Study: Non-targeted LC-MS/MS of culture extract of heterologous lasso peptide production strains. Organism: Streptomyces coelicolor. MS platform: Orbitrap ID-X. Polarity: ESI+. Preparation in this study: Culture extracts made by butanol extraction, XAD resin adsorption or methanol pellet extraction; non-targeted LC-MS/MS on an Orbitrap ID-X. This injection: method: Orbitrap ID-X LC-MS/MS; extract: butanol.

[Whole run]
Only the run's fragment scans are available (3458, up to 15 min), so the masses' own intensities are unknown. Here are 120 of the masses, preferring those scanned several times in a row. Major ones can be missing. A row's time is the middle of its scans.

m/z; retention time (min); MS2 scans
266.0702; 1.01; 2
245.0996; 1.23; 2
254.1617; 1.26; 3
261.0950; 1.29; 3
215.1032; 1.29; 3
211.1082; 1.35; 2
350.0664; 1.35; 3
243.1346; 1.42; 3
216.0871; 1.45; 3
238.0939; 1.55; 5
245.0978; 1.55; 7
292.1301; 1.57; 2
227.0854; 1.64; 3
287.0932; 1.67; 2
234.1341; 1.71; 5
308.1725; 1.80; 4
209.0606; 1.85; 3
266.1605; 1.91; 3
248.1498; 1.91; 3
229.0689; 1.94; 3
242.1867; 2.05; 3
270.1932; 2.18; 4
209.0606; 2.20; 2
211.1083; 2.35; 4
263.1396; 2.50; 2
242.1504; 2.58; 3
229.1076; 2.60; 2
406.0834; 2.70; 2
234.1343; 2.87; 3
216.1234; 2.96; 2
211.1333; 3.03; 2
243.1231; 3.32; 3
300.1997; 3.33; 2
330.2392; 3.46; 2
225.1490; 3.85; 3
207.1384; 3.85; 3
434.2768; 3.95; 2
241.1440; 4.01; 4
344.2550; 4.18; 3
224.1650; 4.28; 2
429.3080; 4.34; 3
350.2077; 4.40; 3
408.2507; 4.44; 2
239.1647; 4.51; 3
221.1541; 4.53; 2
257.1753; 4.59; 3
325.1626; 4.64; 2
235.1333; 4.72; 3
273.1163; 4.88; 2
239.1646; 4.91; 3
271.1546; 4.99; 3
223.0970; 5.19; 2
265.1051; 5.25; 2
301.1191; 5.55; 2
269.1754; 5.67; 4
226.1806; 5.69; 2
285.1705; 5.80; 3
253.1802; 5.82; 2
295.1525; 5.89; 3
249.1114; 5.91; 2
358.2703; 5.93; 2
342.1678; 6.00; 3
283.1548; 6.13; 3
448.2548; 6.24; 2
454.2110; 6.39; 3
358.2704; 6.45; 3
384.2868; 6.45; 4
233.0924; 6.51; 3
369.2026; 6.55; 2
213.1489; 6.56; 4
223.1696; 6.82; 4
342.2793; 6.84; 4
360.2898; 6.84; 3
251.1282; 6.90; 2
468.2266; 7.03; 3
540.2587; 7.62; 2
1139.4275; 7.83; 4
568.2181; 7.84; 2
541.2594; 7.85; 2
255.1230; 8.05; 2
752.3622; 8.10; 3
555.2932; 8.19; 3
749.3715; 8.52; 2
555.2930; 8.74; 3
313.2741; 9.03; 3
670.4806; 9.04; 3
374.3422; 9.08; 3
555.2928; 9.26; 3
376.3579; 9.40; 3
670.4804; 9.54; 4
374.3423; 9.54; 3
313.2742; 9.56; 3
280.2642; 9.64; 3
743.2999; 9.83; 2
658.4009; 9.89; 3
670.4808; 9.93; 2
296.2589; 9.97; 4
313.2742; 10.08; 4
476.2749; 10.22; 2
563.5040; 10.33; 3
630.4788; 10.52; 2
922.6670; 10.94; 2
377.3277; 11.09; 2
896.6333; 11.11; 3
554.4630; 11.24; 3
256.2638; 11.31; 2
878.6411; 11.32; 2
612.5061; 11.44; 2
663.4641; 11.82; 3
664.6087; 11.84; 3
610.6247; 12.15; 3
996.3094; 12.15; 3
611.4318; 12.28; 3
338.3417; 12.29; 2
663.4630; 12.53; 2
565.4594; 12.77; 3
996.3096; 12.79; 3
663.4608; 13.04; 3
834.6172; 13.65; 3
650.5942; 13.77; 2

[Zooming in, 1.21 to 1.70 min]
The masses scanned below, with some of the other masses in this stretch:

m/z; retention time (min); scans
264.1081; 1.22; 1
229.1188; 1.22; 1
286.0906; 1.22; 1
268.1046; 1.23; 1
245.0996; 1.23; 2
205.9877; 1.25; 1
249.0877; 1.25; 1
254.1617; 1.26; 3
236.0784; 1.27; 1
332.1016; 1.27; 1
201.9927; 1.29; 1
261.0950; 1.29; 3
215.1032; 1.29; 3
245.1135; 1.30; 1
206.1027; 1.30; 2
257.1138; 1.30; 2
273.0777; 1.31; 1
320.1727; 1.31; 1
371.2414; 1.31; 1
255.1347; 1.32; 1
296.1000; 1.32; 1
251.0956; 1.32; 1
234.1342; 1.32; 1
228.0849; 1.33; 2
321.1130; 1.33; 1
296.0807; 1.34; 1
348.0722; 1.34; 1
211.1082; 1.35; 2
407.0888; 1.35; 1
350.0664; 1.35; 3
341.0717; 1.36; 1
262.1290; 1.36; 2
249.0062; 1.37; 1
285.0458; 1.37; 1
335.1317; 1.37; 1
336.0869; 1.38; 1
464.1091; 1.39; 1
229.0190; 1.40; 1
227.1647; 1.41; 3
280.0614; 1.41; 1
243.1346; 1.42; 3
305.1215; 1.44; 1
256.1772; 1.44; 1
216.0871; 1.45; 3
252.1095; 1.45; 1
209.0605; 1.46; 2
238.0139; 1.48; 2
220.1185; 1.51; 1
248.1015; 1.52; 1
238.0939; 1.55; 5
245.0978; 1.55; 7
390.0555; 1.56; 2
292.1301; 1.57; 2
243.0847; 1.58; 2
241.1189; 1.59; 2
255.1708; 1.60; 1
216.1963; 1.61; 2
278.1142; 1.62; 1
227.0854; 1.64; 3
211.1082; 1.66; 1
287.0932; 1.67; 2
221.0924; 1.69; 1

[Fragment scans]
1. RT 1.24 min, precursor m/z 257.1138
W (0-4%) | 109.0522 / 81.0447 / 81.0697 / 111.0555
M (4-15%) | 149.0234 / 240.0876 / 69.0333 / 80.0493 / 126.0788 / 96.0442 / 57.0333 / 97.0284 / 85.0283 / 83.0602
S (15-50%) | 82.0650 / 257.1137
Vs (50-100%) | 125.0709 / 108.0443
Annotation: [M+H]+ of C11H16N2O5; best candidate, uncertain: 1-(beta-Ribofuranosyl)-1,4-dihydronicotinamide, NC(=O)C1=CN(C2OC(CO)C(O)C2O)C=CC1.
Possible structures for C11H16N2O5 [M+H]+ (probability): 1-(beta-Ribofuranosyl)-1,4-dihydronicotinamide, NC(=O)C1=CN(C2OC(CO)C(O)C2O)C=CC1 0.51 | not listed 0.49
Assigned peaks: 57.0333 C3H5O+ | 69.0333 C4H5O+ | 80.0493 C5H6N+ | 82.0650 C5H8N+ | 83.0602 C4H7N2+ | 85.0283 C4H5O2+ | 96.0442 C5H6NO+ | 97.0284 C5H5O2+ | 108.0443 C6H6NO+ | 125.0709 C6H9N2O+ | 149.0234 C8H5O3+ | 257.1137 C11H17N2O5+ (precursor)

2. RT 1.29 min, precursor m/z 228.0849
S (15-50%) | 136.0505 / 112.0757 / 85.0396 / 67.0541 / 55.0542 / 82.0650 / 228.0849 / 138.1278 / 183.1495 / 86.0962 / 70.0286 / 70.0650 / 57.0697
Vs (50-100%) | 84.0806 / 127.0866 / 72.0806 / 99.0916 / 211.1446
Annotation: Tentative composition C8H15NNaO5+. This scan alone may not settle the call.
Assigned peaks: 55.0542 C4H7+ | 57.0697 C4H9+ | 67.0541 C5H7+ | 70.0286 C3H4NO+ | 70.0650 C4H8N+ | 72.0806 C4H10N+ | 82.0650 C5H8N+ | 84.0806 C5H10N+ | 86.0962 C5H12N+ | 112.0757 C6H10NO+ | 228.0849 C8H15NNaO5+ (precursor)

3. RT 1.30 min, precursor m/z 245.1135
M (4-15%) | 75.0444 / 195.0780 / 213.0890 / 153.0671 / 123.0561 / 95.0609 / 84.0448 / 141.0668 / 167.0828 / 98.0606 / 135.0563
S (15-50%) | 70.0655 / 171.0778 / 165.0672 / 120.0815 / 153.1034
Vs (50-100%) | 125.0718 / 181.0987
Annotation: Tentative composition C10H17N2O5+. This scan alone may not settle the call.

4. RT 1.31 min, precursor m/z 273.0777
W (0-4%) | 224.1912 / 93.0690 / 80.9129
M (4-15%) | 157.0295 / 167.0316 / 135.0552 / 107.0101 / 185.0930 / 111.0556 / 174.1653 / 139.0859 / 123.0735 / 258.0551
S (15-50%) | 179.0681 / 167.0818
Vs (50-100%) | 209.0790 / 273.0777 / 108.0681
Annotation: Unassigned.

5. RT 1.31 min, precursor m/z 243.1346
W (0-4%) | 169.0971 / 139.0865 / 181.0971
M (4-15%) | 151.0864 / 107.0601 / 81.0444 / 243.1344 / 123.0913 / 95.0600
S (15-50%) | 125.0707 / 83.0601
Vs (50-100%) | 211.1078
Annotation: C11H19N2O4+; most likely C11H18N2O4 as [M+H]+. No structure assigned.
Assigned peaks: 81.0444 C4H5N2+ | 83.0601 C4H7N2+ | 95.0600 C5H7N2+ | 107.0601 C6H7N2+ | 123.0913 C7H11N2+ | 125.0707 C6H9N2O+ | 151.0864 C8H11N2O+ (C3H8O3 lost) | 211.1078 C10H15N2O3+ (CH4O lost) | 243.1344 C11H19N2O4+ (precursor)

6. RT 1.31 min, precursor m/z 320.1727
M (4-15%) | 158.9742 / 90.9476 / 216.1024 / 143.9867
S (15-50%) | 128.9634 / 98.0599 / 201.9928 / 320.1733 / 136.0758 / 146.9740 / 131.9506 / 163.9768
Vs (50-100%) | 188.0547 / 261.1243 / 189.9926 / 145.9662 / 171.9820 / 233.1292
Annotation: Composition C15H22N5O3+; not identified further. This scan alone may not settle the call. Much of the strong signal is not assigned to this ion.

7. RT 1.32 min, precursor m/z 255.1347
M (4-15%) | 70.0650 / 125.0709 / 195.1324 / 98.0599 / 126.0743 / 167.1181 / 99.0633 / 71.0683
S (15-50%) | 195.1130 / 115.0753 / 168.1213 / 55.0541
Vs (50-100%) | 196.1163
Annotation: Precursor loses C2H4O2 to 195.1130. Small ions: 167.1181 C9H15N2O+, 125.0709 C6H9N2O+, 115.0753 C6H11O2+, 98.0599 C5H8NO+, 70.0650 C4H8N+, 55.0541 C4H7+.

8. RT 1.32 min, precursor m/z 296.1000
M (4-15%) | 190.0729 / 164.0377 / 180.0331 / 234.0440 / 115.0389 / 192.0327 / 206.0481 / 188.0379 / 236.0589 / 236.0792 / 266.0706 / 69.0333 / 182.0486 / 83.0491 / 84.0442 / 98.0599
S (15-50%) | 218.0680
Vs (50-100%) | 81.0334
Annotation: Small ions: 115.0389 C5H7O3+, 98.0599 C5H8NO+, 84.0442 C4H6NO+, 83.0491 C5H7O+, 81.0334 C5H5O+, 69.0333 C4H5O+.

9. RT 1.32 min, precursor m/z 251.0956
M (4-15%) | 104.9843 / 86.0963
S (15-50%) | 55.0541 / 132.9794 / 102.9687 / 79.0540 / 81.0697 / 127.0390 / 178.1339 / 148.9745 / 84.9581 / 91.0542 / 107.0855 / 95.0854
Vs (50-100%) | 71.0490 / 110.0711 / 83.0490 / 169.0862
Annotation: Small ions: 110.0711 C5H8N3+, 107.0855 C8H11+, 95.0854 C7H11+, 91.0542 C7H7+, 86.0963 C5H12N+, 83.0490 C5H7O+, 81.0697 C6H9+, 79.0540 C6H7+, 71.0490 C4H7O+, 55.0541 C4H7+.

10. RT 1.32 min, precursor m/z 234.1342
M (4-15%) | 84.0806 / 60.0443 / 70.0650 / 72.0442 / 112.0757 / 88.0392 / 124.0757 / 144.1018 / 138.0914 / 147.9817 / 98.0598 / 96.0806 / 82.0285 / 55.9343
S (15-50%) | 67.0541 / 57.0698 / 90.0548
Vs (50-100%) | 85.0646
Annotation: C10H20NO5+; most likely C10H19NO5 as [M+H]+. No structure assigned.
Assigned peaks: 57.0698 C4H9+ | 60.0443 C2H6NO+ | 67.0541 C5H7+ | 70.0650 C4H8N+ | 72.0442 C3H6NO+ | 82.0285 C4H4NO+ | 84.0806 C5H10N+ | 85.0646 C5H9O+ | 88.0392 C3H6NO2+ | 90.0548 C3H8NO2+ | 96.0806 C6H10N+ | 98.0598 C5H8NO+ | 112.0757 C6H10NO+ | 124.0757 C7H10NO+ | 138.0914 C8H12NO+ | 144.1018 C7H14NO2+ (C3H6O3 lost)

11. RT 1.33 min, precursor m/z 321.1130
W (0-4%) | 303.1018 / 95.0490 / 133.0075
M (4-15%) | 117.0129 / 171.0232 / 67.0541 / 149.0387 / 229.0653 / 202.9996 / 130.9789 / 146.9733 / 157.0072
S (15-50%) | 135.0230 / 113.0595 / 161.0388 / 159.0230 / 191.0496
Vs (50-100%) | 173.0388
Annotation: Formula only (level 4): ion C20H17O4+; adduct uncertain.
Assigned peaks: 67.0541 C5H7+ | 113.0595 C6H9O2+ | 229.0653 C17H9O+ (C3H8O3 lost)

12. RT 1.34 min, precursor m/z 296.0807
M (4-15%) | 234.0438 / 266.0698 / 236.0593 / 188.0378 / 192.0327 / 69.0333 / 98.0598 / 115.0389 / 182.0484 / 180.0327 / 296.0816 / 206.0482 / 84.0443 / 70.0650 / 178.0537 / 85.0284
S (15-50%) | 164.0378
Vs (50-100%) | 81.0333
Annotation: Tentative formulas, best first: C10H18NO7S+, score 0.81. The first would be C10H17NO7S as [M+H]+. If C10H18NO7S+: assigned product ions: 266.0698 C9H16NO6S+, 236.0593 C8H14NO5S+, 234.0438 C8H12NO5S+, 206.0482 C7H12NO4S+, 192.0327 C6H10NO4S+, 188.0378 C7H10NO3S+, 182.0484 C5H12NO4S+, 180.0327 C5H10NO4S+, 178.0537 C6H12NO3S+, 164.0378 C5H10NO3S+, 115.0389 C5H7O3+, 98.0598 C5H8NO+, 85.0284 C4H5O2+, 84.0443 C4H6NO+, 81.0333 C5H5O+, 70.0650 C4H8N+, 69.0333 C4H5O+. Precursor loses CH2O to 266.0698, C2H4O2 to 236.0593, C5H8O4 to 164.0378.

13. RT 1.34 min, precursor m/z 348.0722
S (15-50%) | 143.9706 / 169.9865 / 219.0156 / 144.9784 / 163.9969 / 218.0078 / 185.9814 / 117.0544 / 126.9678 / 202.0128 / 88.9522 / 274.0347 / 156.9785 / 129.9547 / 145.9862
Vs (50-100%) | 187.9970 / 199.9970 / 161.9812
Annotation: Precursor loses C6H10O4 to 202.0128. Small ions: 117.0544 C5H9O3+.

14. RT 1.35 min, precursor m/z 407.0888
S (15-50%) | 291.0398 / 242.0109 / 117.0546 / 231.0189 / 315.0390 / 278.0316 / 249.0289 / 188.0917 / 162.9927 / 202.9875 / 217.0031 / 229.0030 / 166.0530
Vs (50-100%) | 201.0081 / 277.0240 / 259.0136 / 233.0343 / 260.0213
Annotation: Probably not a sample metabolite as such: iron adduct ion, FeC14H25NO9+.

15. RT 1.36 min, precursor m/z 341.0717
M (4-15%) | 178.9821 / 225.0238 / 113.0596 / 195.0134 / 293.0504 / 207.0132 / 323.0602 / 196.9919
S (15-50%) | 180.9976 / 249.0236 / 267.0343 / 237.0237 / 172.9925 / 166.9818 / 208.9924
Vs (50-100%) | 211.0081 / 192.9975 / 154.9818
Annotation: Precursor ion composition C11H17O12+; no structure assigned.
Assigned peaks: 113.0596 C6H9O2+ | 178.9821 C4H3O8+ | 180.9976 C4H5O8+ | 192.9975 C5H5O8+ | 195.0134 C5H7O8+ | 207.0132 C6H7O8+ | 208.9924 C5H5O9+ | 211.0081 C5H7O9+ | 225.0238 C6H9O9+ | 237.0237 C7H9O9+ | 249.0236 C8H9O9+ (C3H8O3 lost) | 267.0343 C8H11O10+ (C3H6O2 lost) | 293.0504 C10H13O10+ (CH4O2 lost) | 323.0602 C11H15O11+ (H2O lost)

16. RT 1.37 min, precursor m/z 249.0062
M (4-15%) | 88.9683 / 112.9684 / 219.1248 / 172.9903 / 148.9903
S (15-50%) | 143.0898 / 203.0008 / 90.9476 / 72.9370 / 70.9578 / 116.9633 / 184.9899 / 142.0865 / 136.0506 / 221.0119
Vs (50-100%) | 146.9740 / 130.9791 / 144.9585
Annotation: Likely inorganic or metal-containing ion.

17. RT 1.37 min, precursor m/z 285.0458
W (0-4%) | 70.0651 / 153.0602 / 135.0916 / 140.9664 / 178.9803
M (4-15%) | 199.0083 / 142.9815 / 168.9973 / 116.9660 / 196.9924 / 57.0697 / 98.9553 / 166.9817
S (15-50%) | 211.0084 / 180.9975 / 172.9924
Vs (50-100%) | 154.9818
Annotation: Level 4: C8H12O11 | [M+H]+.
Assigned peaks: 57.0697 C4H9+ | 180.9975 C4H5O8+ | 211.0084 C5H7O9+ (C3H6O2 lost)

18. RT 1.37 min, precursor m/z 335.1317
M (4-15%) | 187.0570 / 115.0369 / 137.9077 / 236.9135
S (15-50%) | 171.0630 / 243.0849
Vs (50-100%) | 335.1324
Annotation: Tentative composition C12H24NaO9+.
Assigned peaks: 115.0369 C3H8NaO3+ | 171.0630 C6H12NaO4+ | 187.0570 C6H12NaO5+ | 243.0849 C9H16NaO6+ (C3H8O3 lost) | 335.1324 C12H24NaO9+ (precursor)

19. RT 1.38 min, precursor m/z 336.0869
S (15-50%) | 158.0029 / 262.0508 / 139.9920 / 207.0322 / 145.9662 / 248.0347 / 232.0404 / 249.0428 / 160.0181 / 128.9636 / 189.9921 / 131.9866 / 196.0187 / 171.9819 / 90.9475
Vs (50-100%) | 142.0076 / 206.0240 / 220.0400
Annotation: Probably not a sample metabolite as such: iron adduct ion, FeC13H23NO4Na+.

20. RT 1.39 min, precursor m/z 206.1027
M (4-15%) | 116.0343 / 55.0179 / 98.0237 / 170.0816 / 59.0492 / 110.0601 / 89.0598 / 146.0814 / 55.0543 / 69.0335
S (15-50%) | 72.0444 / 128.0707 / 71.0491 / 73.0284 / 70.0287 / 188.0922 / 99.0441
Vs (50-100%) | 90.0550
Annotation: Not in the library, but it fragments like pantothenic acid (CC(C)(CO)C(O)C(=O)NCCC(=O)O) offset by -14.0157 = -CH2. Ion C8H16NO5+, neutral C8H15NO5. Likely change: one CH2 fewer (demethylated form or lower homolog). The link is tentative.
Assigned peaks: 55.0179 C3H3O+ | 55.0543 C4H7+ | 59.0492 C3H7O+ | 69.0335 C4H5O+ | 70.0287 C3H4NO+ | 71.0491 C4H7O+ | 72.0444 C3H6NO+ | 73.0284 C3H5O2+ | 89.0598 C4H9O2+ | 90.0550 C3H8NO2+ | 98.0237 C4H4NO2+ | 99.0441 C5H7O2+ | 110.0601 C6H8NO+ | 116.0343 C4H6NO3+ (C4H10O2 lost) | 128.0707 C6H10NO2+ (C2H6O3 lost) | 170.0816 C8H12NO3+ (2 H2O lost) | 188.0922 C8H14NO4+ (H2O lost)

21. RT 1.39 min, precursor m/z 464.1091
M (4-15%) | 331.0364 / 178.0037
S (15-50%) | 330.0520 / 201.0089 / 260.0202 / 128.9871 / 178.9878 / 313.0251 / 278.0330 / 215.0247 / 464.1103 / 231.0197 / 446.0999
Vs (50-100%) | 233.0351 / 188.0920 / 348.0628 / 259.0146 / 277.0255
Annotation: No confident match or formula.

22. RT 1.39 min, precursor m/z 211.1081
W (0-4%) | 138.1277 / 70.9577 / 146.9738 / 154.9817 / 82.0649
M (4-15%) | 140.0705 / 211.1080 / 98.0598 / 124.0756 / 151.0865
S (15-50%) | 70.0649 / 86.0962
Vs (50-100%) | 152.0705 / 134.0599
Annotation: [M+H]+ of C10H14N2O3; a weak lead is CC(=O)NCc1c(CO)cnc(C)c1O or something close to it.
Possible structures for C10H14N2O3 [M+H]+ (probability): CC(=O)NCc1c(CO)cnc(C)c1O 0.31 | CC(=O)NCc1c(C)cc(C)n(O)c1=O 0.04 | not listed 0.65
Assigned peaks: 70.0649 C4H8N+ | 86.0962 C5H12N+ | 98.0598 C5H8NO+ | 124.0756 C7H10NO+ (C3H5NO2 lost) | 134.0599 C8H8NO+ (C2H7NO2 lost) | 140.0705 C7H10NO2+ (C3H5NO lost) | 151.0865 C8H11N2O+ (C2H4O2 lost) | 152.0705 C8H10NO2+ (C2H5NO lost) | 211.1080 C10H15N2O3+ (precursor)

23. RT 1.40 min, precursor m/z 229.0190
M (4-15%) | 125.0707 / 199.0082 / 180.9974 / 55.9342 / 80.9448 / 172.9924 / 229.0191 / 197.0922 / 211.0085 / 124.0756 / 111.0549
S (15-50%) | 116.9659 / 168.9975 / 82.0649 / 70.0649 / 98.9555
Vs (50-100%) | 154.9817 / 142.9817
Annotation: Precursor loses CH2O to 199.0082, C2H4O2 to 168.9975.

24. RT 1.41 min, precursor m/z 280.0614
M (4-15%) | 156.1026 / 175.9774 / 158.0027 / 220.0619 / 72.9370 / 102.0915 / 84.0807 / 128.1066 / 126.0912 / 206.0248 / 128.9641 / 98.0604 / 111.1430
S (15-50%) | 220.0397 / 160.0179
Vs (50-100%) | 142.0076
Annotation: Precursor loses C2H4O2 to 220.0397. Small ions: 126.0912 C7H12NO+, 102.0915 C5H12NO+, 98.0604 C5H8NO+, 84.0807 C5H10N+.

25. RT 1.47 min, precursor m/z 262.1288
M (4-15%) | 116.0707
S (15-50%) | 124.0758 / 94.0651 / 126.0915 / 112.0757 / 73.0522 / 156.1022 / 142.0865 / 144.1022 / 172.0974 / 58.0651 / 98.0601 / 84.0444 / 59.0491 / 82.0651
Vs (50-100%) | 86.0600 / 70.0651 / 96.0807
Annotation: C11H20NO6+; most likely C11H19NO6 as [M+H]+. No structure assigned.
Assigned peaks: 58.0651 C3H8N+ | 59.0491 C3H7O+ | 70.0651 C4H8N+ | 82.0651 C5H8N+ | 84.0444 C4H6NO+ | 86.0600 C4H8NO+ | 94.0651 C6H8N+ | 96.0807 C6H10N+ | 98.0601 C5H8NO+ | 112.0757 C6H10NO+ | 116.0707 C5H10NO2+ | 124.0758 C7H10NO+ | 126.0915 C7H12NO+ | 142.0865 C7H12NO2+ | 144.1022 C7H14NO2+ | 156.1022 C8H14NO2+ | 172.0974 C8H14NO3+ (C3H6O3 lost)

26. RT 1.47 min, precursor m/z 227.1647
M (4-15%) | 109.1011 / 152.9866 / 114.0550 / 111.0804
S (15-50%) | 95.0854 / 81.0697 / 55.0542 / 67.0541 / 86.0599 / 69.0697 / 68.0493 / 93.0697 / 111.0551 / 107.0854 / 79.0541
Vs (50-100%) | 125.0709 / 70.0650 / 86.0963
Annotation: Small ions: 111.0804 C7H11O+, 109.1011 C8H13+, 107.0854 C8H11+, 95.0854 C7H11+, 93.0697 C7H9+, 81.0697 C6H9+, 79.0541 C6H7+, 69.0697 C5H9+, 67.0541 C5H7+, 55.0542 C4H7+.

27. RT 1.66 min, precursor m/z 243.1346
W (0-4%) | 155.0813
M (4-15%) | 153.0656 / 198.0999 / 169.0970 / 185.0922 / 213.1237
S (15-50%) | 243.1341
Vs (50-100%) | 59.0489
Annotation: C11H19N2O4+; most likely C11H18N2O4 as [M+H]+. No structure assigned.
Assigned peaks: 59.0489 C3H7O+ | 153.0656 C7H9N2O2+ (C4H10O2 lost) | 169.0970 C8H13N2O2+ (C3H6O2 lost) | 185.0922 C8H13N2O3+ (C3H6O lost) | 213.1237 C10H17N2O3+ (CH2O lost) | 243.1341 C11H19N2O4+ (precursor)

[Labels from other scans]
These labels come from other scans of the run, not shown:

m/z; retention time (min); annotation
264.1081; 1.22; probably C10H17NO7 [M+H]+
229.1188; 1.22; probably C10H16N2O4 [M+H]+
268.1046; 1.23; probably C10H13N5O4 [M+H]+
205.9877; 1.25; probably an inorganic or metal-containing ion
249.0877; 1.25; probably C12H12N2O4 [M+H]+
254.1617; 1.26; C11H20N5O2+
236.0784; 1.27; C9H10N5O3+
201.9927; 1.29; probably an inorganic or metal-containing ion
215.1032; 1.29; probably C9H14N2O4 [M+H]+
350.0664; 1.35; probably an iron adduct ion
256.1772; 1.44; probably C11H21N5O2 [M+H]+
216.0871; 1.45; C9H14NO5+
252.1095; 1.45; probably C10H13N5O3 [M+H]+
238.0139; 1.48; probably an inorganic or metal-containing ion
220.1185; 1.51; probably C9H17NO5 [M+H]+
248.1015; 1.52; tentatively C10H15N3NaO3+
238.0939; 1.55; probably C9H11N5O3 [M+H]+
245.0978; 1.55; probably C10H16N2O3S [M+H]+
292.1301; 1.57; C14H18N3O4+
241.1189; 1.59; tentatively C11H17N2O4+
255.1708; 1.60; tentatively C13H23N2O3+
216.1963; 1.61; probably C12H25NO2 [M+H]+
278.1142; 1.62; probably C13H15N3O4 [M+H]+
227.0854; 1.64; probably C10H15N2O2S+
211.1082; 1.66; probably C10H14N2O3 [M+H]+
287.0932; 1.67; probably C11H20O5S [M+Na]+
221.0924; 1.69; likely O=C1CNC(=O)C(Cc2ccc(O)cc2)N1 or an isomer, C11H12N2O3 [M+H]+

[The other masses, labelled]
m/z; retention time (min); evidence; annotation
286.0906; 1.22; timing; probably [M+Na]+ of the molecule that gives 264.1081 (C10H17NO7)
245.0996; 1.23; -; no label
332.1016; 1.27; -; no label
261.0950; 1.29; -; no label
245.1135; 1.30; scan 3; tentatively C10H17N2O5+
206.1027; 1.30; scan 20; C8H16NO5+
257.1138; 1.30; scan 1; tentatively 1-(beta-Ribofuranosyl)-1,4-dihydronicotinamide, C11H16N2O5 [M+H]+
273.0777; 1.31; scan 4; no label
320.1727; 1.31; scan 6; probably C15H22N5O3+ (the spectrum may be mixed)
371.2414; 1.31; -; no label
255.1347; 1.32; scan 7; no label
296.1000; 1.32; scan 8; no label
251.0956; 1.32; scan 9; no label
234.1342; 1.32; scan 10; probably C10H19NO5 [M+H]+
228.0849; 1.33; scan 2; tentatively C8H15NNaO5+
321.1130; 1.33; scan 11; C20H17O4+
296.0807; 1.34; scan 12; no label
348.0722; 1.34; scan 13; no label
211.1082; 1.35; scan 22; tentatively CC(=O)NCc1c(CO)cnc(C)c1O or an isomer, C10H14N2O3 [M+H]+
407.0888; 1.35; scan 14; probably an iron adduct ion
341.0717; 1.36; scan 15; C11H17O12+
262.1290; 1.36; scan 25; probably C11H19NO6 [M+H]+
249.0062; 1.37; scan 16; probably an inorganic or metal-containing ion
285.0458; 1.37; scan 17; probably C8H12O11 [M+H]+
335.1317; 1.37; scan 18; tentatively C12H24NaO9+
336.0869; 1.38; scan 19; probably an iron adduct ion
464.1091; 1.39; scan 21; no label
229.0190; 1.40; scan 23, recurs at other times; no label (perhaps background, or a peak's tail)
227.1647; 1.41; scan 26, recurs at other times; no label (perhaps background, or a peak's tail)
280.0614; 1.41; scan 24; no label
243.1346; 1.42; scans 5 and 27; probably C11H18N2O4 [M+H]+
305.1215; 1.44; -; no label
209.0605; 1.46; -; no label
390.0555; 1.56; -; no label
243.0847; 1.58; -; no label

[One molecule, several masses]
- At 1.22 min, 2 masses probably come from one molecule, C10H17NO7: 264.1081 [M+H]+ and 286.0906 [M+Na]+.